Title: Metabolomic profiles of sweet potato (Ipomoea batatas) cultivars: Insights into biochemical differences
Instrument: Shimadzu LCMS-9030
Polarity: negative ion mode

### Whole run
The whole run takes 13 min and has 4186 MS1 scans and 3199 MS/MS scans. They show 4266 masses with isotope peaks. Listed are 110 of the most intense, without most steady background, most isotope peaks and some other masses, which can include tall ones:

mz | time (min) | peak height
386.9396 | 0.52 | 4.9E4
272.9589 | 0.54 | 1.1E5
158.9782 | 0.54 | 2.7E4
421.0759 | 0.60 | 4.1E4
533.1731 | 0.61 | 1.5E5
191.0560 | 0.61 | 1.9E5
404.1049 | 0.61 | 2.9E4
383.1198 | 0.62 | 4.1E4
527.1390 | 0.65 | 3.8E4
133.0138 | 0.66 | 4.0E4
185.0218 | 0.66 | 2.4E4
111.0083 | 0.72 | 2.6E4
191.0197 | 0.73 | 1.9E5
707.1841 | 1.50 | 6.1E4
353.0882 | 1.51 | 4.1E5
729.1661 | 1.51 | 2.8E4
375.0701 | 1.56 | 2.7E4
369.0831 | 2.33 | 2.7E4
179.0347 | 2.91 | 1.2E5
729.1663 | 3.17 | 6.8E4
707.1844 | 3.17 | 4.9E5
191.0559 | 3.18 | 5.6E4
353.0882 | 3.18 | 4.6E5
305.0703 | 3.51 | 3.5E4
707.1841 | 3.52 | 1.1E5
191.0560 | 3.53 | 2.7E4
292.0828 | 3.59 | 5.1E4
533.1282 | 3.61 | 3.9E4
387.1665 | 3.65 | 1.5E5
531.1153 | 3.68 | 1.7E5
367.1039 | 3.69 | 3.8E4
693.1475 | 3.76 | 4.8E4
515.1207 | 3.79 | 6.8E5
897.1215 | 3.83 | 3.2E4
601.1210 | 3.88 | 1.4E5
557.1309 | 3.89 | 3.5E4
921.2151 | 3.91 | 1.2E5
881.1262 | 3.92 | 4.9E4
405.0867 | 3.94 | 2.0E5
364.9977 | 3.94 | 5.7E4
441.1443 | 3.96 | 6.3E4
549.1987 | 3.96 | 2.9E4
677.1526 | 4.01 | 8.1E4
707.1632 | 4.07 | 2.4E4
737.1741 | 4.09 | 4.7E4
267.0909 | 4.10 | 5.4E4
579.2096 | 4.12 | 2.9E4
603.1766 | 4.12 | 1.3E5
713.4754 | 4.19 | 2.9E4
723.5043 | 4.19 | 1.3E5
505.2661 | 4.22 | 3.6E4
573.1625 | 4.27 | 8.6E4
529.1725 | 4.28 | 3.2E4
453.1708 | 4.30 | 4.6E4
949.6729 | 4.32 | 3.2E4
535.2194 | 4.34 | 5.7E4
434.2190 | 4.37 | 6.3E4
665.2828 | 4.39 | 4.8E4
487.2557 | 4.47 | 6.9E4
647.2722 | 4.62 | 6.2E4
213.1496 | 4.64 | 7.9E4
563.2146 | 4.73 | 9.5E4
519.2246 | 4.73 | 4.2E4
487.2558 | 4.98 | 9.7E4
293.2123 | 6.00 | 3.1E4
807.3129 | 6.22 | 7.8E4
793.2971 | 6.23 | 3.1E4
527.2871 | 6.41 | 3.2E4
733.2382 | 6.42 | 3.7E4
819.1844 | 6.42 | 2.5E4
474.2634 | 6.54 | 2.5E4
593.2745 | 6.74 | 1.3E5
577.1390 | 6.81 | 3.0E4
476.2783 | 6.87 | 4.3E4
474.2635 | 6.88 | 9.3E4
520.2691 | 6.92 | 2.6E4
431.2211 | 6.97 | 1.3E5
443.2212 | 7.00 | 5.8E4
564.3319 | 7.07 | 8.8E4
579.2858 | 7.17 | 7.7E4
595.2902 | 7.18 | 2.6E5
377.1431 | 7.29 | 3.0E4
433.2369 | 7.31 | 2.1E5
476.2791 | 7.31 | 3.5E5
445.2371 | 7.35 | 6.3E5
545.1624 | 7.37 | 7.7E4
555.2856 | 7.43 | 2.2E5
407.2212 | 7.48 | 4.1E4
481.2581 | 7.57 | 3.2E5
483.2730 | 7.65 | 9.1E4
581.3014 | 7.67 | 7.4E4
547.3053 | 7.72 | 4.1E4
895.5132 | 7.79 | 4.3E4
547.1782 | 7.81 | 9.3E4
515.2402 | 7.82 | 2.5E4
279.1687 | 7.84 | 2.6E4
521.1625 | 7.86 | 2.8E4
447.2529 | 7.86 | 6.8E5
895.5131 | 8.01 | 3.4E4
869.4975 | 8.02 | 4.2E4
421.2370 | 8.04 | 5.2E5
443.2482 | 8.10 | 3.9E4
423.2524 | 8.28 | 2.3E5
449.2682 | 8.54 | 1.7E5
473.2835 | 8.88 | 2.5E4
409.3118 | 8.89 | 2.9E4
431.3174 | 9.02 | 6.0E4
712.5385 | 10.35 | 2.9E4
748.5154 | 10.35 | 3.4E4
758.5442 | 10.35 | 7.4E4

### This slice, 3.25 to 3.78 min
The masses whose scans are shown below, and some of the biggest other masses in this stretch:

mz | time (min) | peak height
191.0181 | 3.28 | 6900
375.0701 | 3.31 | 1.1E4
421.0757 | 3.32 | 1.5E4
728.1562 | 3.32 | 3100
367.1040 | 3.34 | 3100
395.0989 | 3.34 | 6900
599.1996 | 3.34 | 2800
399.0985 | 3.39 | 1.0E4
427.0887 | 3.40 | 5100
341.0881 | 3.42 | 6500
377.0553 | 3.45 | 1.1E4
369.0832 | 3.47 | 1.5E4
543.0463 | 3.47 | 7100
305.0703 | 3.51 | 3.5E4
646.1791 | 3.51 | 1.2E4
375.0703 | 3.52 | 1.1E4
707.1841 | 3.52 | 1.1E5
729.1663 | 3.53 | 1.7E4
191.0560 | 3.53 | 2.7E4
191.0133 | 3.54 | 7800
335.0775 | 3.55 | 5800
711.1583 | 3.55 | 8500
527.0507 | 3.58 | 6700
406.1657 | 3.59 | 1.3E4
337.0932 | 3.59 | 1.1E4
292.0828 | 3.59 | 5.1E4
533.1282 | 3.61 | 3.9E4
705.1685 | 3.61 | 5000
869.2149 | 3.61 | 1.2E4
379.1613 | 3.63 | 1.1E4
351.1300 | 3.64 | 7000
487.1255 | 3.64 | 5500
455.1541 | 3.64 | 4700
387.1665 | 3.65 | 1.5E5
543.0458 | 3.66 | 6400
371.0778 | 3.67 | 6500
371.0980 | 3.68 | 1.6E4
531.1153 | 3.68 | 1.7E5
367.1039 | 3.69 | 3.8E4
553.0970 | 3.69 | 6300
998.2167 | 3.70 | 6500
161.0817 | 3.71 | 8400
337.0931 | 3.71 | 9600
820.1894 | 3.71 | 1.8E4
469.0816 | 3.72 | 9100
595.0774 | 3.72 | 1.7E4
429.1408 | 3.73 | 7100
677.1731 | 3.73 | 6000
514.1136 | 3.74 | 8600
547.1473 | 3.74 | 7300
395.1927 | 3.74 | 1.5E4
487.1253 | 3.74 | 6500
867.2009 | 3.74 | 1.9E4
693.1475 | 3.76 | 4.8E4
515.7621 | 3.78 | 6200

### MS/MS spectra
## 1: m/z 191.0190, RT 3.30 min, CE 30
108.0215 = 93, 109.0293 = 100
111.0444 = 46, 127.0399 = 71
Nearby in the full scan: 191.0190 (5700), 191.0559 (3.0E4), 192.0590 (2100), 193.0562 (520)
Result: The ion is C6H7O7-. This scan alone may not settle the call. The spectrum may be mixed.

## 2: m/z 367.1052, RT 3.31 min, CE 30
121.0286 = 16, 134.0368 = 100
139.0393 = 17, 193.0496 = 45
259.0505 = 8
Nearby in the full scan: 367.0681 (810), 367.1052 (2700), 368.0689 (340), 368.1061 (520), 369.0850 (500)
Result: Likely 3-O-Feruloylquinic acid, COc1cc(C=CC(=O)OC2CC(O)(C(=O)O)CC(O)C2O)ccc1O or a close isomer (C17H20O9, [M-H]-). Estimated probability 0.79.
Annotated peaks:
121.0286: C7H5O2-
134.0368: C8H6O2-•
139.0393: C7H7O3-
193.0496: C10H9O4-
Chance of each structure for C17H20O9 [M-H]-:
3-O-Feruloylquinic acid, COc1cc(C=CC(=O)OC2CC(O)(C(=O)O)CC(O)C2O)ccc1O 0.16
COc1ccc(C=CC(=O)OC2CC(O)(C(=O)O)CC(O)C2O)cc1O 0.03
something else 0.81

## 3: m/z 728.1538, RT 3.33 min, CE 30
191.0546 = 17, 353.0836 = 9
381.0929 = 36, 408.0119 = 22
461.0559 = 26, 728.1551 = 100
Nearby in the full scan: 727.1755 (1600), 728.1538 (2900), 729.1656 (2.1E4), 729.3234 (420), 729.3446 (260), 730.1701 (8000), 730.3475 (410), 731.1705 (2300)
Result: Tentatively 3'-dephospho-acetyl-coenzyme A, CC(=O)SCCNC(=O)CCNC(=O)C(O)C(C)(C)COP(=O)(O)OP(=O)(O)OCC1OC(n2cnc3c(N)ncnc32)C(O)C1O or a related isomer (C23H37N7O14P2S, [M-H]-). Estimated probability 0.52.
Chance of each structure for C23H37N7O14P2S [M-H]-:
3'-dephospho-acetyl-coenzyme A, CC(=O)SCCNC(=O)CCNC(=O)C(O)C(C)(C)COP(=O)(O)OP(=O)(O)OCC1OC(n2cnc3c(N)ncnc32)C(O)C1O 0.39
CSC(=O)CCCNC(=O)CCNC(=O)C(O)C(C)(C)OP(=O)(O)OP(=O)(O)OCC1OC(n2cnc3c(N)ncnc32)C(O)C1O 0.12
something else 0.49

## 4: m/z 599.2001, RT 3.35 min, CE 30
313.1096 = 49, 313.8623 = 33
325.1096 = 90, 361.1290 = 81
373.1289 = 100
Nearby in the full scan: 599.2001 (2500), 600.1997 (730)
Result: Likely formula C26H34O13 ([M+HCOO]-, ion C27H35O15-). This scan alone may not settle the call. Estimated probability 0.91.
Annotated peaks:
361.1290: C19H21O7-
373.1289: C20H21O7-

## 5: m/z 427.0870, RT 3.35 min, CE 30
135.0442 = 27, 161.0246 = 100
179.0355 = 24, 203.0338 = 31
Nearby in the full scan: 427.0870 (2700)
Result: Likely formula C18H20O12 ([M-H]-, ion C18H19O12-). This scan alone may not settle the call. Estimated probability 0.89.
Annotated peaks:
135.0442: C8H7O2-
161.0246: C9H5O3-
179.0355: C9H7O4-
203.0338: C11H7O4-
Chance of each structure for C18H20O12 [M-H]-:
O=C(O)CC(=O)OCC1OC(OC(=O)C=Cc2ccc(O)c(O)c2)C(O)C(O)C1O (in silico) 0.12
something else 0.88

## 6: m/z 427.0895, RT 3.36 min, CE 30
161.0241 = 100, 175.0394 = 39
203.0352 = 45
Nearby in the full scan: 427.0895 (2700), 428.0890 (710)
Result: Likely formula C18H20O12 ([M-H]-, ion C18H19O12-). This scan alone may not settle the call. Estimated probability 0.91.
Annotated peaks:
161.0241: C9H5O3-
175.0394: C10H7O3-
203.0352: C11H7O4-
Chance of each structure for C18H20O12 [M-H]-:
O=C(O)CC(=O)OCC1OC(OC(=O)C=Cc2ccc(O)c(O)c2)C(O)C(O)C1O (in silico) 0.13
something else 0.87

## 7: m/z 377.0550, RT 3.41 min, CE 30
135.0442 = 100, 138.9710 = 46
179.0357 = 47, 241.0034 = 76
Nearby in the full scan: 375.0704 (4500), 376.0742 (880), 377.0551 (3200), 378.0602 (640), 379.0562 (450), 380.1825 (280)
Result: The ion is C14H17O10S-. Estimated probability 0.98. Class: Organooxygen compounds.
Annotated peaks:
135.0442: C8H7O2-
138.9710: C2H3O5S-

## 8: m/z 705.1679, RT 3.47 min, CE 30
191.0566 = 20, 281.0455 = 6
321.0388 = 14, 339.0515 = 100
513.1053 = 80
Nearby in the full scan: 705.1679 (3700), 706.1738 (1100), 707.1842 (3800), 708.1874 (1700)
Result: Level 4: C32H34O18 | [M-H]-.
Annotated peaks:
191.0566: C7H11O6-
281.0455: C16H9O5-
339.0515: C18H11O7-
513.1053: C25H21O12-

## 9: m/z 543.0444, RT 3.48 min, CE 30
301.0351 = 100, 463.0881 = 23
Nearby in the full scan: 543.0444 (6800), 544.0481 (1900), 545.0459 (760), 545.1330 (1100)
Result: Likely formula C21H20O15S ([M-H]-, ion C21H19O15S-). Estimated probability 0.99. Class: Flavonoids.
Annotated peaks:
301.0351: C15H9O7-
463.0881: C21H19O12- (SO3 lost)

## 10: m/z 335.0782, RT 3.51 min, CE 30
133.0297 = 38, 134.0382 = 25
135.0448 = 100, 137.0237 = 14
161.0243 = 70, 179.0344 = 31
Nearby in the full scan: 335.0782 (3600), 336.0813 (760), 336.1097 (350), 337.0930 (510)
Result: Likely formula C16H16O8 ([M-H]-, ion C16H15O8-). Estimated probability 0.97.
Annotated peaks:
133.0297: C8H5O2-
135.0448: C8H7O2-
137.0237: C7H5O3-
161.0243: C9H5O3-
179.0344: C9H7O4-

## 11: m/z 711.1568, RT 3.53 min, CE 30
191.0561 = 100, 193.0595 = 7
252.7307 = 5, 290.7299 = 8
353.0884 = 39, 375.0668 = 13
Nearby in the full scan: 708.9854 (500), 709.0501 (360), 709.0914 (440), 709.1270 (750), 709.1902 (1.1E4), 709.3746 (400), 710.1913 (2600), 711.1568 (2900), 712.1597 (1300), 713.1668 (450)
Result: The ion is C34H31O17-. Estimated probability 0.92.
Annotated peaks:
191.0561: C7H11O6-
353.0884: C16H17O9-

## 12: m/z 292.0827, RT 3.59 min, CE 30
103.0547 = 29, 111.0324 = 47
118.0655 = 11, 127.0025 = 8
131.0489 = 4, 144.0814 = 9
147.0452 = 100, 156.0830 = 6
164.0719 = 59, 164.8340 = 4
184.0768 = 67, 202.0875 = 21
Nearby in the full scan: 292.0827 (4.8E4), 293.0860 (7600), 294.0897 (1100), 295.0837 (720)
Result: The ion is C14H14NO6-. Estimated probability 1.00. Class: Carboxylic acids and derivatives.
Annotated peaks:
103.0547: C8H7-
111.0324: C5H5NO2-•
118.0655: C8H8N-
127.0025: C5H3O4-
144.0814: C10H10N-
147.0452: C9H7O2-
164.0719: C9H10NO2-
184.0768: C12H10NO-
202.0875: C12H12NO2- (C2H2O4 lost)

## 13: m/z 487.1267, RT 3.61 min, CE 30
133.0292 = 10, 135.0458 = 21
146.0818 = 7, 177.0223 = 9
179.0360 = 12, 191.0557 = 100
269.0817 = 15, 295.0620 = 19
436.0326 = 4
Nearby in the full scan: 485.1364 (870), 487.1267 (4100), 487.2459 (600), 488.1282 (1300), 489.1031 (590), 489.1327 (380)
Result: The ion is C24H23O11-. May be an in-source fragment. Estimated probability 0.93.
Annotated peaks:
133.0292: C8H5O2-
135.0458: C8H7O2-
191.0557: C7H11O6-
269.0817: C16H13O4-
295.0620: C17H11O5-

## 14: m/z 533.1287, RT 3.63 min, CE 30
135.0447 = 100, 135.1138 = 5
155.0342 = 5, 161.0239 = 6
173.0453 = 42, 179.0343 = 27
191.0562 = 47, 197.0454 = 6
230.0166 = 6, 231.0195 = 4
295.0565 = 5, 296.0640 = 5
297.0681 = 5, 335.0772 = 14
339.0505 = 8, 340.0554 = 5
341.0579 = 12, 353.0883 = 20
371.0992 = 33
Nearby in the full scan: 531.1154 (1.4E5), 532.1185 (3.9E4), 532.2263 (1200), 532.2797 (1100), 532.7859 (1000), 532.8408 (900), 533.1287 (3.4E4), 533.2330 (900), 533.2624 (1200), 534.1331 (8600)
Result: The ion is C25H25O13-. Estimated probability 0.98. Class: Organooxygen compounds.
Annotated peaks:
135.0447: C8H7O2-
155.0342: C7H7O4-
161.0239: C9H5O3-
173.0453: C7H9O5-
179.0343: C9H7O4-
191.0562: C7H11O6-
197.0454: C9H9O5-
335.0772: C16H15O8-
339.0505: C18H11O7-
353.0883: C16H17O9-
371.0992: C16H19O10-

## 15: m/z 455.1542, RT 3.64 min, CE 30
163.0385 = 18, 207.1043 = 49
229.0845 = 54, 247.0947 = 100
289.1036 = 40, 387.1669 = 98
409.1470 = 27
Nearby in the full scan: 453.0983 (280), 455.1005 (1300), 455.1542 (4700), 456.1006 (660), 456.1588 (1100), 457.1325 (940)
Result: The ion is C19H28NaO11-. This ion alone may not settle the call. Estimated probability 0.93.
Annotated peaks:
229.0845: C12H14NaO3-
247.0947: C12H16NaO4-
289.1036: C14H18NaO5-
387.1669: C18H27O9- (CHNaO2 lost)
409.1470: C18H26NaO9- (CH2O2 lost)

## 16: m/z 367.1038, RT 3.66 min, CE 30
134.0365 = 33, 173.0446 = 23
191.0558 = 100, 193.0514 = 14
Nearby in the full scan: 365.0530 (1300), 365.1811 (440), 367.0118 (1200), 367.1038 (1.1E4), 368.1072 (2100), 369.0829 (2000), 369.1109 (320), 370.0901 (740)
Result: The ion is C17H19O9-. Estimated probability 1.00.
Annotated peaks:
134.0365: C8H6O2-•
173.0446: C7H9O5-
191.0558: C7H11O6-

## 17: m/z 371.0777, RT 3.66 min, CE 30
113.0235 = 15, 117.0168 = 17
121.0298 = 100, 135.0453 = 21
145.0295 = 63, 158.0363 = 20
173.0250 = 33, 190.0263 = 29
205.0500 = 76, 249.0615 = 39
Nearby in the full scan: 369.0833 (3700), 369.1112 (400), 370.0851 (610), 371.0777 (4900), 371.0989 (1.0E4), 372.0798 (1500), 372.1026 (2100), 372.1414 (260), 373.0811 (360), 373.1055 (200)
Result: Likely formula C19H16O8 ([M-H]-, ion C19H15O8-). Estimated probability 0.83. The spectrum may be mixed.
Annotated peaks:
113.0235: C5H5O3-
121.0298: C7H5O2-
135.0453: C8H7O2-
145.0295: C9H5O2-
158.0363: C10H6O2-•
190.0263: C10H6O4-•
205.0500: C11H9O4-
Chance of each structure for C19H16O8 [M-H]-:
2,3-dibenzoyloxy-4-methoxy-4-oxobutanoic acid, COC(=O)C(OC(=O)c1ccccc1)C(OC(=O)c1ccccc1)C(=O)O 0.46
2-benzoyloxy-3-(benzoyloxymethyl)butanedioic acid, O=C(OCC(C(=O)O)C(OC(=O)c1ccccc1)C(=O)O)c1ccccc1 0.03
something else 0.51

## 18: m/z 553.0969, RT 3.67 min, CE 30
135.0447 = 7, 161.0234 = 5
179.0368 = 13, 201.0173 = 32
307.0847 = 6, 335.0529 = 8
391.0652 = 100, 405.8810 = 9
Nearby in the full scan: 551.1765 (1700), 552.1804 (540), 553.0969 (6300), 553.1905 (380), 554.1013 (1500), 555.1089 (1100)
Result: Likely formula C25H24O13 ([M+Na-2H]-, ion C25H22NaO13-). This ion alone may not settle the call. Estimated probability 0.93.
Annotated peaks:
135.0447: C8H7O2-
161.0234: C9H5O3-
201.0173: C9H6NaO4-
335.0529: C17H12NaO6-

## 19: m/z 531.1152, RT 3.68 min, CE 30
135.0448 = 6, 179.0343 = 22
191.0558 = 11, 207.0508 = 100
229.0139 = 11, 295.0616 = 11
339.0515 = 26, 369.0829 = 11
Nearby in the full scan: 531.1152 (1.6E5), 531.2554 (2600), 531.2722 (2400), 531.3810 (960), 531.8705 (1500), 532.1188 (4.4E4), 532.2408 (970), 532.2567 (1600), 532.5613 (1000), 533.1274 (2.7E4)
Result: Appears at about the same time as scan 18, and the two masses fit one molecule, C25H24O13, as [M+Na-2H]- there and [M-H]- here. The ion is then C25H23O13-.
Annotated peaks:
135.0448: C8H7O2-
179.0343: C9H7O4-
191.0558: C7H11O6-
207.0508: C7H11O7-
295.0616: C17H11O5-
339.0515: C18H11O7-
369.0829: C16H17O10-

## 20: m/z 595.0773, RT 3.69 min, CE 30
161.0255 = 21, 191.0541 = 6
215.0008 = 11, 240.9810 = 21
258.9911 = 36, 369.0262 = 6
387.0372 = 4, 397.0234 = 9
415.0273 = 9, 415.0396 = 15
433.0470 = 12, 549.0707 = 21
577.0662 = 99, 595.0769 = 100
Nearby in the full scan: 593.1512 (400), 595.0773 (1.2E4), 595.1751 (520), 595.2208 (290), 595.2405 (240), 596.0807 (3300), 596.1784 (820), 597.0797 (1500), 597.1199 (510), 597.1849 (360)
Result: The ion is C25H23O15S-. Estimated probability 0.98. Class: Organooxygen compounds.
Annotated peaks:
191.0541: C11H11OS-
215.0008: C8H7O5S-
240.9810: C9H5O6S-
258.9911: C9H7O7S-
549.0707: C24H21O13S- (CH2O2 lost)
577.0662: C25H21O14S- (H2O lost)
595.0769: C25H23O15S- precursor

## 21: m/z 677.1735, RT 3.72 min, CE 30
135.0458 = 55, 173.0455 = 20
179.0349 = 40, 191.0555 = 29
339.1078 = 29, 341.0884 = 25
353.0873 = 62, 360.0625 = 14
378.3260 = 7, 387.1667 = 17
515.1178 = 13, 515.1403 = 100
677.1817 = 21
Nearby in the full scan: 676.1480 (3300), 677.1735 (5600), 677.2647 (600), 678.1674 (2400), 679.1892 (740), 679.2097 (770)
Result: Likely formula C31H34O17 ([M-H]-, ion C31H33O17-). Estimated probability 0.96. Class: Organooxygen compounds.
Annotated peaks:
135.0458: C8H7O2-
173.0455: C7H9O5-
179.0349: C9H7O4-
191.0555: C7H11O6-
339.1078: C16H19O8-
341.0884: C15H17O9-
353.0873: C16H17O9-
360.0625: C21H12O6-•
515.1178: C25H23O12-
515.1403: C22H27O14-
Chance of each structure for C31H34O17 [M-H]-:
O=C(C=Cc1ccc(O)c(O)c1)OC1CC(O)(C(=O)O)CC(O)C1OC(=O)C=Cc1ccc(OC2OC(CO)C(O)C(O)C2O)c(O)c1 0.16
O=C(C=Cc1ccc(OC2OC(CO)C(O)C(O)C2O)c(O)c1)OC1CC(OC(=O)C=Cc2ccc(O)c(O)c2)(C(=O)O)CC(O)C1O 0.04
something else 0.80

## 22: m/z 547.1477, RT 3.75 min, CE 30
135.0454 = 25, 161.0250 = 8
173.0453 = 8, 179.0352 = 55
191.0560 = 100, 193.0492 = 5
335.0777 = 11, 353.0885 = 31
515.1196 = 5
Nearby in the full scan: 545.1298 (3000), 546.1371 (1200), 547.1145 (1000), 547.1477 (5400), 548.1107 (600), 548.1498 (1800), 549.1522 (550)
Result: Likely formula C26H28O13 ([M-H]-, ion C26H27O13-). Estimated probability 0.90.
Annotated peaks:
135.0454: C8H7O2-
161.0250: C9H5O3-
173.0453: C7H9O5-
179.0352: C9H7O4-
191.0560: C7H11O6-
193.0492: C10H9O4-
335.0777: C16H15O8-
353.0885: C16H17O9-
515.1196: C25H23O12- (CH4O lost)
Chance of each structure for C26H28O13 [M-H]-:
COC(CC(=O)OC1(C(=O)O)CC(O)C(O)C(OC(=O)C=Cc2ccc(O)c(O)c2)C1)c1ccc(O)c(O)c1 0.27
COC(CC(=O)OC1CC(OC(=O)C=Cc2ccc(O)c(O)c2)(C(=O)O)CC(O)C1O)c1ccc(O)c(O)c1 0.15
something else 0.58

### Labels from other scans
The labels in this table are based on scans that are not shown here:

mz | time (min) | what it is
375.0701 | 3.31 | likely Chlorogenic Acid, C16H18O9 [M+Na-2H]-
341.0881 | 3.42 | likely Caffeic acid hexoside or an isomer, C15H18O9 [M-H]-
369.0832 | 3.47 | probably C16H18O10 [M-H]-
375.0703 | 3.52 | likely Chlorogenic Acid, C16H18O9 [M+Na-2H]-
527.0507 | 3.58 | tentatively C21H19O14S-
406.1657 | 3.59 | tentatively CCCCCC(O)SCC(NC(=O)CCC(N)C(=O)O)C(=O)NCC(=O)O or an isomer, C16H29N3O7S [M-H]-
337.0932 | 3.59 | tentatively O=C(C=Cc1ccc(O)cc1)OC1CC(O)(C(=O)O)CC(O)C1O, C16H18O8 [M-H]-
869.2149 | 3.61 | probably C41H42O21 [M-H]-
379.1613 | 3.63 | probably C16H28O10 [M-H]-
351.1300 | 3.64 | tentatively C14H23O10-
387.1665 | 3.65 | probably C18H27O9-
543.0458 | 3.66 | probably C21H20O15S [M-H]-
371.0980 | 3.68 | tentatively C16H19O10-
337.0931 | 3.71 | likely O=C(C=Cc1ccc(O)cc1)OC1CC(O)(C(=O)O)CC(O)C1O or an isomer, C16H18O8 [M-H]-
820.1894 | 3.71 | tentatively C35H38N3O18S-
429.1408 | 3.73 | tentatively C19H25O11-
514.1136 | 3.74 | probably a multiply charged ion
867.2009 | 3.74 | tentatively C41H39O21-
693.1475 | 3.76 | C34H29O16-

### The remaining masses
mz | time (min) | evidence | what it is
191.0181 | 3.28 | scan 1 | probably C6H7O7- (the spectrum may be mixed)
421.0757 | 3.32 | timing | probably [M-H+HCOONa]- of the molecule that gives 375.0701 (likely Chlorogenic Acid)
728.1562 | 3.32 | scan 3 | tentatively 3'-dephospho-acetyl-coenzyme A or an isomer, C23H37N7O14P2S [M-H]-
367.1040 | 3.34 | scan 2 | likely 3-O-Feruloylquinic acid or an isomer, C17H20O9 [M-H]-
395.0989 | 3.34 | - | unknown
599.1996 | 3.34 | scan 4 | probably C26H34O13 [M+HCOO]-
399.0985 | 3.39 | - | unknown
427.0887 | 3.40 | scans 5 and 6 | probably C18H20O12 [M-H]-
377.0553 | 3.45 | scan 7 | C14H17O10S-
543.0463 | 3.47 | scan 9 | probably C21H20O15S [M-H]-
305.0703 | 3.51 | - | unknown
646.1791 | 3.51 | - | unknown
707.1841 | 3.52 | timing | probably [2M-H]- of the molecule that gives 375.0703 (likely Chlorogenic Acid)
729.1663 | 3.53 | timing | probably [2M+Na-2H]- of the molecule that gives 375.0703 (likely Chlorogenic Acid)
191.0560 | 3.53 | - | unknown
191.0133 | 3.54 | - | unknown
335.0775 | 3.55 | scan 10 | probably C16H16O8 [M-H]-
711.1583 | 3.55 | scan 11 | C34H31O17-
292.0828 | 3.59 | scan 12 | C14H14NO6-
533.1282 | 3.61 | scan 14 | C25H25O13-
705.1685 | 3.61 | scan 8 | probably C32H34O18 [M-H]-
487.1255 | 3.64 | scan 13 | probably C24H23O11-
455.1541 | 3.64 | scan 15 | probably C19H28NaO11-
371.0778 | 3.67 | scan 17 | probably C19H16O8 [M-H]- (the spectrum may be mixed)
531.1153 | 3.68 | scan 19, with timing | probably [M-H]- of the molecule that gives 553.0970 (C25H24O13)
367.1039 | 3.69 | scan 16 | C17H19O9-
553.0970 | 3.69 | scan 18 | probably C25H24O13 [M+Na-2H]-
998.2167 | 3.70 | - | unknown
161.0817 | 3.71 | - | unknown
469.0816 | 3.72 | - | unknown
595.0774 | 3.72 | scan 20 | C25H23O15S-
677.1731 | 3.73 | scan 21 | probably C31H34O17 [M-H]-
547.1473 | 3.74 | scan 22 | probably C26H28O13 [M-H]-
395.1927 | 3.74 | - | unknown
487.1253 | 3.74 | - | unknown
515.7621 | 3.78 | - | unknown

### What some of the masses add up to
- At 3.31 min, 2 masses probably come from one molecule, likely Chlorogenic Acid (C16H18O9): 375.0701 [M+Na-2H]- and 421.0757 [M-H+HCOONa]-.
- At 3.52 min, 3 masses probably come from one molecule, likely Chlorogenic Acid (C16H18O9): 375.0703 [M+Na-2H]-, 707.1841 [2M-H]- and 729.1663 [2M+Na-2H]-.
- At 3.69 min, 2 masses probably come from one molecule, C25H24O13: 553.0970 [M+Na-2H]- and 531.1153 [M-H]-.